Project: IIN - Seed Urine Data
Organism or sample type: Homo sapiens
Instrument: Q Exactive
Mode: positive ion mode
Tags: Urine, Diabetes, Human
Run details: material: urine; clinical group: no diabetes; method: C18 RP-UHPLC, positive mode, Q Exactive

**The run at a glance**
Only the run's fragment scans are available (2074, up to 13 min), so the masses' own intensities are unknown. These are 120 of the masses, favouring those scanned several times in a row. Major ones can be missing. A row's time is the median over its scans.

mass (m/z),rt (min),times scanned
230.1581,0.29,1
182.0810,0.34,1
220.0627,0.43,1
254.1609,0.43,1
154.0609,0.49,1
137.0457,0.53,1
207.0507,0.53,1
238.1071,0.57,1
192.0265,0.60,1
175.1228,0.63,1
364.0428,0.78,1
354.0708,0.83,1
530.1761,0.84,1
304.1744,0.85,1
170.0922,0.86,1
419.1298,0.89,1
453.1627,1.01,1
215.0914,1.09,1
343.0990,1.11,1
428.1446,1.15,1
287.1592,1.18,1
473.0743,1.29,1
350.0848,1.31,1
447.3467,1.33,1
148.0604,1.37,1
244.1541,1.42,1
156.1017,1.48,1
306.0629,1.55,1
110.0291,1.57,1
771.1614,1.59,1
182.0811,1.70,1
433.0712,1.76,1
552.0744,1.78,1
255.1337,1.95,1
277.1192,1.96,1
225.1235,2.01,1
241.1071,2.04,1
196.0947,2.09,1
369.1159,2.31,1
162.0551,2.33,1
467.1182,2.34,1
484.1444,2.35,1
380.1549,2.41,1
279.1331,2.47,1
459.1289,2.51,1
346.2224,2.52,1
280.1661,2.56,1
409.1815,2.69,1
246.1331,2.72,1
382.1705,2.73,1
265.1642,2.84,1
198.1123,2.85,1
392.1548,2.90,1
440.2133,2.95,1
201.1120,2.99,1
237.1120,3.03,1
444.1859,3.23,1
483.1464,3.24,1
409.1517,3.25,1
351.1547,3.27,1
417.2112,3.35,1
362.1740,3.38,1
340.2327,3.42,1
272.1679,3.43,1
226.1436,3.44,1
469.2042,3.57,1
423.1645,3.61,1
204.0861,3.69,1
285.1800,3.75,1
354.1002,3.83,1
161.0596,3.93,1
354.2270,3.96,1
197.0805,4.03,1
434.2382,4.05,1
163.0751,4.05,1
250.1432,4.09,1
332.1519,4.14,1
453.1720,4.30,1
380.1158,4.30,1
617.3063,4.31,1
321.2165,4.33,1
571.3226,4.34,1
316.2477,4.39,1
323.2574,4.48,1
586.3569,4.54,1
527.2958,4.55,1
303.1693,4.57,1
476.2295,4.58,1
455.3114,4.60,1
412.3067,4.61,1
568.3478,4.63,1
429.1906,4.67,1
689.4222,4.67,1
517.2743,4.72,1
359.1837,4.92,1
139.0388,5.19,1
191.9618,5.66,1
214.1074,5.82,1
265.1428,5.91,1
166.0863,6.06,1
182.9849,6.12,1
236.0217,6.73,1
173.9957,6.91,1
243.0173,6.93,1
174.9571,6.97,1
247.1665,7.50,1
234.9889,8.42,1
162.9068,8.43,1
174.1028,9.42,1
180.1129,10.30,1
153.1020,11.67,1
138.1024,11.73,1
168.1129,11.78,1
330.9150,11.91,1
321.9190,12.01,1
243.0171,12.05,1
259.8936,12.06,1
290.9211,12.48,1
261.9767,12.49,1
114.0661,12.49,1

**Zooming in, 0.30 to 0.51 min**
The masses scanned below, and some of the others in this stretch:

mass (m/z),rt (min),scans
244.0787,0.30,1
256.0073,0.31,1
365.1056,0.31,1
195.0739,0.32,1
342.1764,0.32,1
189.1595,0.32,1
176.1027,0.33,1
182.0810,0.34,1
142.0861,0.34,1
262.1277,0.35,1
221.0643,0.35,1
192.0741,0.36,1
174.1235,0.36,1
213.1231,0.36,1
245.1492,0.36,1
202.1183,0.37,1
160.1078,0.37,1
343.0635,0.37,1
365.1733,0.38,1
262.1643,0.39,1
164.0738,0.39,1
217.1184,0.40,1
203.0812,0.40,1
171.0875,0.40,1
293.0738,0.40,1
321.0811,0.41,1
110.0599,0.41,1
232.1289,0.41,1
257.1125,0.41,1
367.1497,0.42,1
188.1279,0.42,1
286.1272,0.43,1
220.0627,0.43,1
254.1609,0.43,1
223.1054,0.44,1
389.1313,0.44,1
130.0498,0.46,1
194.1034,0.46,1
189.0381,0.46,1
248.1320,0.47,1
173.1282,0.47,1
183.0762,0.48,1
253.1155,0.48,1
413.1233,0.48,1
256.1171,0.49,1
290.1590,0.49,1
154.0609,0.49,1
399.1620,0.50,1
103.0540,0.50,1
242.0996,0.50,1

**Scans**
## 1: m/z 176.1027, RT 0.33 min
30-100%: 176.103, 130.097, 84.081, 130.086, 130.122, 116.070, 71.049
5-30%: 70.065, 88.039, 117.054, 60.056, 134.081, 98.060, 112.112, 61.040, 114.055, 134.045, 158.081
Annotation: Ion C6H14N3O3+, likely [M+H]+ of C6H13N3O3; structure open.
Annotated peaks:
- m/z 176.103 precursor
- m/z 134.081 C5H12NO3+ (loss of CH2N2)
- m/z 130.097 C5H12N3O+ (loss of CH2O2)
- m/z 117.054 C5H9O3+ (loss of CH5N3)
- m/z 116.070 C5H10NO2+ (loss of CH4N2O)
- m/z 114.055 C5H8NO2+ (loss of CH6N2O)
- m/z 98.060 C5H8NO+ (loss of CH6N2O2)
- m/z 88.039 C3H6NO2+ (loss of C3H8N2O)
- m/z 84.081 C5H10N+ (loss of CH4N2O3)
- m/z 71.049 C4H7O+
- m/z 70.065 C4H8N+
Ranked candidates for C6H13N3O3 [M+H]+:
- 5-Guanidino-2-hydroxypentanoic acid, N=C(N)NCCCC(O)C(=O)O, p=35%
- other, p=65%

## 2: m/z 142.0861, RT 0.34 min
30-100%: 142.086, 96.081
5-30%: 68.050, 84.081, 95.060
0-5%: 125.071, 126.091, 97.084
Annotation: Ion formula C7H12NO2+; adduct and structure open. Class: Carboxylic acids and derivatives.
Annotated peaks:
- m/z 142.086 precursor
- m/z 96.081 C6H10N+ (loss of CH2O2)
- m/z 84.081 C5H10N+ (loss of C2H2O2)
- m/z 68.050 C4H6N+ (loss of C3H6O2)

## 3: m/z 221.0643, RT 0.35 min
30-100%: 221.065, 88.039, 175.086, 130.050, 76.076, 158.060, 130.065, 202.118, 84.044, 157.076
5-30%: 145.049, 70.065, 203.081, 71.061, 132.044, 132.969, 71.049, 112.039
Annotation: Ion formula C7H10N4NaO3+; adduct and structure open. This ion alone may not settle the call.

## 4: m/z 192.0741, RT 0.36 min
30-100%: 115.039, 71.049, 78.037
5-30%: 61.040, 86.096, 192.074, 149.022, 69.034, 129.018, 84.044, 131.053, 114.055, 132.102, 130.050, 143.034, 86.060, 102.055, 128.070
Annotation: Tentatively 1-Methyl-L-histidine, Cn1cnc(CC(N)C(=O)O)c1 (C7H11N3O2, [M+Na]+). Class: Carboxylic acids and derivatives. This scan alone may not settle the call.
Annotated peaks:
- m/z 192.074 precursor
- m/z 130.050 C6H7N2Na+•
- m/z 128.070 C6H10NO2+ (loss of CHN2Na)
- m/z 115.039 C6H6NNa+•
- m/z 114.055 C5H8NO2+ (loss of C2H3N2Na)
- m/z 102.055 C4H8NO2+ (loss of C3H3N2Na)
- m/z 86.060 C4H8NO+
- m/z 84.044 C4H6NO+
- m/z 71.049 C4H7O+
- m/z 69.034 C4H5O+
Ranked candidates:
- 1-Methyl-L-histidine, Cn1cnc(CC(N)C(=O)O)c1 as [M+Na]+, p=65%
- 3-methylhistidine, C[n+]1c[nH]cc1CC(N)C(=O)O as [M+Na]+, p=6%
- other, p=29%

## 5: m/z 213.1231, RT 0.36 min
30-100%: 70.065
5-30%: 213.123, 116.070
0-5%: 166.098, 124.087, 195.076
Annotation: [M+H]+ of C10H16N2O3; probably Pro-Pro, O=C(O)C1CCCN1C(=O)C1CCCN1 or a near isomer.
Annotated peaks:
- m/z 213.123 precursor
- m/z 116.070 C5H10NO2+ (loss of C5H7NO)
- m/z 70.065 C4H8N+

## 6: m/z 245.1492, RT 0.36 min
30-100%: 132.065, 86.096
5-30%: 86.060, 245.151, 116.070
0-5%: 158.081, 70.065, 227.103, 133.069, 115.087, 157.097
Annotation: Tentatively CC(C)CC(N)C(=O)N1CC(O)CC1C(=O)O or a related isomer (C11H20N2O4, [M+H]+). Class: Carboxylic acids and derivatives.
Annotated peaks:
- m/z 245.151 precursor
- m/z 132.065 C5H10NO3+
- m/z 116.070 C5H10NO2+
- m/z 86.096 C5H12N+
- m/z 86.060 C4H8NO+

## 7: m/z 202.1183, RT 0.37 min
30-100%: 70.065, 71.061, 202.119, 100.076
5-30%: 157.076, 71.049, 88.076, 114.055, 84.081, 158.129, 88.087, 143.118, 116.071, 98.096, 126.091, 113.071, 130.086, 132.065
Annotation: Ion formula C8H16N3O3+; adduct and structure open.
Annotated peaks:
- m/z 202.119 precursor
- m/z 158.129 C7H16N3O+ (loss of CO2)
- m/z 143.118 C7H15N2O+ (loss of CHNO2)
- m/z 132.065 C5H10NO3+ (loss of C3H6N2)
- m/z 130.086 C6H12NO2+ (loss of C2H4N2O)
- m/z 126.091 C7H12NO+ (loss of CH4N2O2)
- m/z 116.071 C5H10NO2+ (loss of C3H6N2O)
- m/z 114.055 C5H8NO2+ (loss of C3H8N2O)
- m/z 113.071 C5H9N2O+ (loss of C3H7NO2)
- m/z 100.076 C5H10NO+
- m/z 98.096 C6H12N+
- m/z 88.087 C3H10N3+
- m/z 88.076 C4H10NO+
- m/z 84.081 C5H10N+
- m/z 71.061 C3H7N2+
- m/z 71.049 C4H7O+
- m/z 70.065 C4H8N+
Ranked candidates for C8H15N3O3 [M+H]+:
- 5-(3,3'-dimethylguanidino)-2-oxopentanoate, CN=C(NC)NCCCC(=O)C(=O)O, p=26%
- 2-Oxo-5-(3,3-dimethylguanidine-1-yl)pentanoic acid, CN(C)C(N)=NCCCC(=O)C(=O)O, p=16%
- other, p=58%

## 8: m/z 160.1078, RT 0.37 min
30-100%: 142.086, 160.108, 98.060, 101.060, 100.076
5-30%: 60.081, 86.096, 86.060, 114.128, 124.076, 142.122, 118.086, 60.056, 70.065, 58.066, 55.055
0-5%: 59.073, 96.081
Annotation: Ion C6H14N3O2+, likely [M+H]+ of C6H13N3O2; structure open.
Annotated peaks:
- m/z 160.108 precursor
- m/z 118.086 C5H12NO2+ (loss of CH2N2)
- m/z 101.060 C5H9O2+ (loss of CH5N3)
- m/z 100.076 C5H10NO+ (loss of CH4N2O)
- m/z 98.060 C5H8NO+ (loss of CH6N2O)
- m/z 86.096 C5H12N+ (loss of CH2N2O2)
- m/z 86.060 C4H8NO+ (loss of C2H6N2O)
- m/z 70.065 C4H8N+ (loss of C2H6N2O2)
- m/z 60.081 C3H10N+
- m/z 58.066 C3H8N+
- m/z 55.055 C4H7+
Ranked candidates for C6H13N3O2 [M+H]+:
- delta-guanidinovaleric acid, N=C(N)NCCCCC(=O)O, p=14%
- other, p=86%

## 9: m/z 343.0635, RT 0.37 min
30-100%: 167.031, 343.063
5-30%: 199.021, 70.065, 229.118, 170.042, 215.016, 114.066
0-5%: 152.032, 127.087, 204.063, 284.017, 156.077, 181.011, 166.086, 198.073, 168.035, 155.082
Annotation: Ion C12H16NaO10+, likely [M+Na]+ of C12H16O10; structure open. This scan alone may not settle the call.
Annotated peaks:
- m/z 343.063 precursor
- m/z 215.016 C6H8NaO7+
- m/z 199.021 C6H8NaO6+
- m/z 167.031 C6H8NaO4+

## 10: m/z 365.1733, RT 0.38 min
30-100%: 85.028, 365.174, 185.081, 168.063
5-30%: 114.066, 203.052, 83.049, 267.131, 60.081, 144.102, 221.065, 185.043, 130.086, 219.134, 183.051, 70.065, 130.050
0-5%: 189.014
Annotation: Best ion formula, uncertain: C15H29N2O6S+. This scan alone may not settle the call.
Annotated peaks:
- m/z 365.174 precursor
- m/z 219.134 C9H19N2O4+
- m/z 203.052 C12H11OS+
- m/z 189.014 C5H5N2O6+
- m/z 185.081 C9H13O4+
- m/z 185.043 C12H9S+
- m/z 144.102 C7H14NO2+
- m/z 130.086 C6H12NO2+
- m/z 130.050 C5H8NO3+
- m/z 85.028 C4H5O2+
- m/z 83.049 C5H7O+
- m/z 70.065 C4H8N+
- m/z 60.081 C3H10N+

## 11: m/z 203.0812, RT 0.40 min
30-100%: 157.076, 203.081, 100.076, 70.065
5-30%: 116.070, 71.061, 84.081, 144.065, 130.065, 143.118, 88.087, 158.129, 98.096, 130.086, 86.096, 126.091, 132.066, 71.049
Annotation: Ion formula C11H11N2O2+; adduct and structure open.

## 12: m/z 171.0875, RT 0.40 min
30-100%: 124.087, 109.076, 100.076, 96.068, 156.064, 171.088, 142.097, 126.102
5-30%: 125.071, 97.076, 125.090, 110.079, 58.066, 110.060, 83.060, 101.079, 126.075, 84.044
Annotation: Ion formula C6H11N4O2+; adduct and structure open.

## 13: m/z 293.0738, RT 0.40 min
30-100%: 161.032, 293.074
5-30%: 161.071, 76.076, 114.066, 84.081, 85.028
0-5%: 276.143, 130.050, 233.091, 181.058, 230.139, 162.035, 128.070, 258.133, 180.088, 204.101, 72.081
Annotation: Best ion formula, uncertain: C11H14N2NaO6+.
Annotated peaks:
- m/z 293.074 precursor
- m/z 161.071 C9H9N2O+
- m/z 161.032 C6H6N2NaO2+
- m/z 130.050 C5H8NO3+
- m/z 85.028 C4H5O2+
- m/z 84.081 C5H10N+
- m/z 76.076 C3H10NO+

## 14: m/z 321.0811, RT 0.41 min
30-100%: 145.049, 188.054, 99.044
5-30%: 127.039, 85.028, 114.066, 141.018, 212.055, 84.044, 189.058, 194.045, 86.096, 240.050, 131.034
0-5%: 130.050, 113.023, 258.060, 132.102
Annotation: Comes out with scan 9, and the two masses fit one molecule, C12H16O10, as [M+Na]+ there and [M+H]+ here. So this ion is probably C12H17O10+.
Annotated peaks:
- m/z 145.049 C6H9O4+
- m/z 141.018 C6H5O4+
- m/z 131.034 C5H7O4+
- m/z 127.039 C6H7O3+
- m/z 113.023 C5H5O3+
- m/z 99.044 C5H7O2+
- m/z 85.028 C4H5O2+

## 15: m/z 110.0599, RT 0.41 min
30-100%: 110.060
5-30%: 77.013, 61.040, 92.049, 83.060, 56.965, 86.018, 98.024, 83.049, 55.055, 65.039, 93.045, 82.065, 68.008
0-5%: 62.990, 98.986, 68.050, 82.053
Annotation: Ion C6H8NO+, likely [M+H]+ of C6H7NO; structure open.

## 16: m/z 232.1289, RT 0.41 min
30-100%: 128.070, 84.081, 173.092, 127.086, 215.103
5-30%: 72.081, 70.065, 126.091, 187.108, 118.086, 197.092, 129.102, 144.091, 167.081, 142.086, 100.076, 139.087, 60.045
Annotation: Tentatively N-acetylhomocitrulline, CC(=O)NC(CCCCNC(N)=O)C(=O)O (C9H17N3O4, [M+H]+).
Annotated peaks:
- m/z 215.103 C9H15N2O4+ (loss of NH3)
- m/z 197.092 C9H13N2O3+ (loss of H2O + NH3)
- m/z 187.108 C8H15N2O3+ (loss of CH3NO)
- m/z 173.092 C7H13N2O3+ (loss of C2H5NO)
- m/z 167.081 C8H11N2O2+
- m/z 142.086 C7H12NO2+ (loss of C2H6N2O2)
- m/z 139.087 C7H11N2O+ (loss of C2H7NO3)
- m/z 129.102 C6H13N2O+
- m/z 128.070 C6H10NO2+
- m/z 127.086 C6H11N2O+
- m/z 126.091 C7H12NO+
- m/z 118.086 C5H12NO2+
- m/z 100.076 C5H10NO+
- m/z 84.081 C5H10N+
- m/z 72.081 C4H10N+
- m/z 70.065 C4H8N+
- m/z 60.045 C2H6NO+
Ranked candidates for C9H17N3O4 [M+H]+:
- N-acetylhomocitrulline, CC(=O)NC(CCCCNC(N)=O)C(=O)O, p=57%
- 6-acetamido-2-(carbamoylamino)hexanoic acid, CC(=O)NCCCCC(NC(N)=O)C(=O)O, p=4%
- other, p=39%

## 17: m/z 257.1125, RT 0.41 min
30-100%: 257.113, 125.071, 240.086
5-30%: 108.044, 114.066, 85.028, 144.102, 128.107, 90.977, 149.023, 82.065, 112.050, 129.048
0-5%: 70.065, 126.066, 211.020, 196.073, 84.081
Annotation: Ion C11H17N2O5+, likely [M+H]+ of C11H16N2O5; structure open.
Annotated peaks:
- m/z 257.113 precursor
- m/z 240.086 C11H14NO5+ (loss of NH3)
- m/z 149.023 C8H5O3+
- m/z 144.102 C7H14NO2+
- m/z 128.107 C7H14NO+
- m/z 125.071 C6H9N2O+
- m/z 108.044 C6H6NO+
- m/z 85.028 C4H5O2+
- m/z 84.081 C5H10N+
- m/z 82.065 C5H8N+
- m/z 70.065 C4H8N+
Ranked candidates for C11H16N2O5 [M+H]+:
- 1-(beta-Ribofuranosyl)-1,4-dihydronicotinamide, NC(=O)C1=CN(C2OC(CO)C(O)C2O)C=CC1, p=45%
- other, p=55%

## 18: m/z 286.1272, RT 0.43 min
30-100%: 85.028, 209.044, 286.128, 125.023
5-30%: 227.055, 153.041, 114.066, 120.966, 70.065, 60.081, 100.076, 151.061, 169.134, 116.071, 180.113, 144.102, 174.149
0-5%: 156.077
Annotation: Ion C13H20NO6+, likely [M+H]+ of C13H19NO6; structure open.
Annotated peaks:
- m/z 286.128 precursor
- m/z 227.055 C10H11O6+ (loss of C3H9N)
- m/z 209.044 C10H9O5+
- m/z 144.102 C7H14NO2+
- m/z 125.023 C6H5O3+
- m/z 116.071 C5H10NO2+
- m/z 100.076 C5H10NO+
- m/z 85.028 C4H5O2+
- m/z 70.065 C4H8N+
- m/z 60.081 C3H10N+
Ranked candidates for C13H19NO6 [M+H]+:
- 5-hydroxymethyl-2-furoylcarnitine, C[N+](C)(C)CC(CC(=O)[O-])OC(=O)c1ccc(CO)o1, p=51%
- C=C(C(=C)C(=O)OC(CC(=O)[O-])C[N+](C)(C)C)C(=O)O, p=6%
- other, p=43%

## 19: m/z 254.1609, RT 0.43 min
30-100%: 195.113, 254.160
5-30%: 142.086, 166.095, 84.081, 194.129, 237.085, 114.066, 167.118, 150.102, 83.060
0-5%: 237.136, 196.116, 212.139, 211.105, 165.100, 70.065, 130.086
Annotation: Best ion formula, uncertain: C11H20N5O2+.
Annotated peaks:
- m/z 254.160 precursor
- m/z 237.136 C11H17N4O2+ (loss of NH3)
- m/z 212.139 C10H18N3O2+ (loss of CH2N2)
- m/z 195.113 C10H15N2O2+ (loss of CH5N3)
- m/z 194.129 C10H16N3O+ (loss of CH4N2O)
- m/z 167.118 C9H15N2O+ (loss of C2H5N3O)
- m/z 150.102 C8H12N3+
- m/z 142.086 C7H12NO2+
- m/z 114.066 C4H8N3O+
- m/z 84.081 C5H10N+
- m/z 83.060 C4H7N2+
Ranked candidates for C11H19N5O2 [M+H]+:
- Verpacamide A, NC(N)=NCCCC1NC(=O)C2CCCN2C1=O, p=38%
- other, p=62%

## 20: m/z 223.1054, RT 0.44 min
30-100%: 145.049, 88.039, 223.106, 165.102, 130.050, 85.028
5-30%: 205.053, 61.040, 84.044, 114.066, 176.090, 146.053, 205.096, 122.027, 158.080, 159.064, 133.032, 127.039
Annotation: Losses from the precursor: H2O to 205.096. By mass alone: 130.050 C5H8NO3+, 127.039 C6H7O3+, 114.066 C4H8N3O+, 88.039 C3H6NO2+, 85.028 C4H5O2+, 84.044 C4H6NO+. Possible markers: 84.044 (glutamate or glutamine fragment).

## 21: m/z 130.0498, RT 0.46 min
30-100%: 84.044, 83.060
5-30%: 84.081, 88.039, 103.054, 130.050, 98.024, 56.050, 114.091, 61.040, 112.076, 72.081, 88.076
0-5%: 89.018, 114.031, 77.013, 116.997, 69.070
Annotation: Ion formula C5H8NO3+; adduct and structure open.
Annotated peaks:
- m/z 130.050 precursor
- m/z 98.024 C4H4NO2+ (loss of CH4O)
- m/z 88.039 C3H6NO2+ (loss of C2H2O)
- m/z 84.044 C4H6NO+ (loss of CH2O2)
- m/z 56.050 C3H6N+ (loss of C2H2O3)

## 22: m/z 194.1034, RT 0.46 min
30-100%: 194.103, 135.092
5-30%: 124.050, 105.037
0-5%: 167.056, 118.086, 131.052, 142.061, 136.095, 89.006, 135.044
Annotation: Ion C8H12N5O+, likely [M+H]+ of C8H11N5O; structure open.

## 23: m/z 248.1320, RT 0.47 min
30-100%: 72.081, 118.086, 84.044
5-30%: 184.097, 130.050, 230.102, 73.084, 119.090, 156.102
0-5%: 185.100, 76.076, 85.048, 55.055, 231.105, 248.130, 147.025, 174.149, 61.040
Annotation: Tentatively gamma-glutamylvaline, CC(C)C(NC(=O)CCC(N)C(=O)O)C(=O)O (C10H18N2O5, [M+H]+). The selected precursor is its M+1 isotope peak.

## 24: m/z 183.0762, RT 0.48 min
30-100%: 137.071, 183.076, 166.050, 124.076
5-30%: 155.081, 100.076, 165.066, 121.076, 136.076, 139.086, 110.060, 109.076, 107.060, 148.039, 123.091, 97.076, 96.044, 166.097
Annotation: Ion C8H11N2O3+, likely [M+H]+ of C8H10N2O3; structure open.
Annotated peaks:
- m/z 183.076 precursor
- m/z 166.050 C8H8NO3+ (loss of NH3)
- m/z 165.066 C8H9N2O2+ (loss of H2O)
- m/z 155.081 C7H11N2O2+ (loss of CO)
- m/z 148.039 C8H6NO2+ (loss of H2O + NH3)
- m/z 139.086 C7H11N2O+ (loss of CO2)
- m/z 137.071 C7H9N2O+ (loss of CH2O2)
- m/z 124.076 C7H10NO+ (loss of CHNO2)
- m/z 121.076 C7H9N2+ (loss of CH2O3)
- m/z 110.060 C6H8NO+ (loss of C2H3NO2)
- m/z 109.076 C6H9N2+ (loss of C2H2O3)
- m/z 107.060 C6H7N2+ (loss of C2H4O3)
- m/z 100.076 C5H10NO+ (loss of C3HNO2)
- m/z 97.076 C5H9N2+ (loss of C3H2O3)
- m/z 96.044 C5H6NO+ (loss of C3H5NO2)

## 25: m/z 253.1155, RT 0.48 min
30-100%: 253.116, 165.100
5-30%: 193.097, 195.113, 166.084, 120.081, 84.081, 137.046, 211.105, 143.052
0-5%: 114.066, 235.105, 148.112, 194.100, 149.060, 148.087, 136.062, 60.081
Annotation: Tentatively N,N'-Diacetyl-lysine, CC(=O)NCCCCC(NC(C)=O)C(=O)O (C10H18N2O4, [M+Na]+). Class: Carboxylic acids and derivatives.
Annotated peaks:
- m/z 253.116 precursor
- m/z 235.105 C10H16N2NaO3+ (loss of H2O)
- m/z 211.105 C8H16N2NaO3+ (loss of C2H2O)
- m/z 195.113 C10H15N2O2+
- m/z 193.097 C10H13N2O2+
- m/z 166.084 C7H13NNaO2+ (loss of C3H5NO2)
- m/z 165.100 C7H14N2NaO+ (loss of C3H4O3)
- m/z 149.060 C9H9O2+
- m/z 120.081 C8H10N+
- m/z 84.081 C5H10N+
- m/z 60.081 C3H10N+
Ranked candidates for C10H18N2O4 [M+Na]+:
- N,N'-Diacetyl-lysine, CC(=O)NCCCCC(NC(C)=O)C(=O)O, p=60%
- other, p=40%

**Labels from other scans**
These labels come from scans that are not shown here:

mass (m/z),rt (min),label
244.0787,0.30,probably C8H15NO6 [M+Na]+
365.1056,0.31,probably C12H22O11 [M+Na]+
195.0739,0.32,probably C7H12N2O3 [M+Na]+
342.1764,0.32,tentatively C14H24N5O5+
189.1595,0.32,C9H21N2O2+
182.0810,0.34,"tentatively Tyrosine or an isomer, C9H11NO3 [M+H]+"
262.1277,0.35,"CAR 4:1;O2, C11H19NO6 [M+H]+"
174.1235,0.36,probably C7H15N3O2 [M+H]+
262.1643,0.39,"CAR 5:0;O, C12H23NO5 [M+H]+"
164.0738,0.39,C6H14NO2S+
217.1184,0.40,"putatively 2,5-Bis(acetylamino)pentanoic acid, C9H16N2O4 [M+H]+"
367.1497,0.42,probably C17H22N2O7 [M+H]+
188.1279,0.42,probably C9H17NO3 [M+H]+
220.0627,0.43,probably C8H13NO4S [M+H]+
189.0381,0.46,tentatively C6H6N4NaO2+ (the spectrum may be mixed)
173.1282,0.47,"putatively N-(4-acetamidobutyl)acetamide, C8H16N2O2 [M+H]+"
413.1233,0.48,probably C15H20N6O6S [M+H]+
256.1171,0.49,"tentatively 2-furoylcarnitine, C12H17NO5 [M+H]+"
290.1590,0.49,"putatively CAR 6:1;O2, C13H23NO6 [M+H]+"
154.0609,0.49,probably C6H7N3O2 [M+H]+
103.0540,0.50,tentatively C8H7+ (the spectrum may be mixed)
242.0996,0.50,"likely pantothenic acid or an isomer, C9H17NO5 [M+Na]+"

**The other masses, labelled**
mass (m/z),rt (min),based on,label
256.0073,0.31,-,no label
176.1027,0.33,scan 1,probably C6H13N3O3 [M+H]+
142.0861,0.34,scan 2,C7H12NO2+
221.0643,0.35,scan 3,probably C7H10N4NaO3+
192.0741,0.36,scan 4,"tentatively 1-Methyl-L-histidine, C7H11N3O2 [M+Na]+"
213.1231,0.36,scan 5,"likely Pro-Pro or an isomer, C10H16N2O3 [M+H]+"
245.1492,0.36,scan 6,"tentatively CC(C)CC(N)C(=O)N1CC(O)CC1C(=O)O or an isomer, C11H20N2O4 [M+H]+"
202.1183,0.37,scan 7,C8H16N3O3+
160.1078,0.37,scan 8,probably C6H13N3O2 [M+H]+
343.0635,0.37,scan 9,probably C12H16O10 [M+Na]+
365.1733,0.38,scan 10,tentatively C15H29N2O6S+
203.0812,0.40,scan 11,probably C11H11N2O2+
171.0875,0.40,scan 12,probably C6H11N4O2+
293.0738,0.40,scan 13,tentatively C11H14N2NaO6+
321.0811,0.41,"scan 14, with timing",probably [M+H]+ of the molecule that gives 343.0635 (C12H16O10)
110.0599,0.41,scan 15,probably C6H7NO [M+H]+
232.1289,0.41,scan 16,"tentatively N-acetylhomocitrulline, C9H17N3O4 [M+H]+"
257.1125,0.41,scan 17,probably C11H16N2O5 [M+H]+
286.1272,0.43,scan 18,probably C13H19NO6 [M+H]+
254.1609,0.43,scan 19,tentatively C11H20N5O2+
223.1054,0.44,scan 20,no label
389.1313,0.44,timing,probably [M+Na]+ of the molecule that gives 367.1497 (C17H22N2O7)
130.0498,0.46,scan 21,C5H8NO3+
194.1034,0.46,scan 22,probably C8H11N5O [M+H]+
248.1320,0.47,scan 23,perhaps an isotope peak of C10H19N2O5+
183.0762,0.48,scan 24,probably C8H10N2O3 [M+H]+
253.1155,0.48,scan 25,"tentatively N,N'-Diacetyl-lysine, C10H18N2O4 [M+Na]+"
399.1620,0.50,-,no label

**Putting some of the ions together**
- At 0.37 min, 2 masses probably come from one molecule, C12H16O10: 343.0635 [M+Na]+ and 321.0811 [M+H]+.
- At 0.42 min, 2 masses probably come from one molecule, C17H22N2O7: 367.1497 [M+H]+ and 389.1313 [M+Na]+.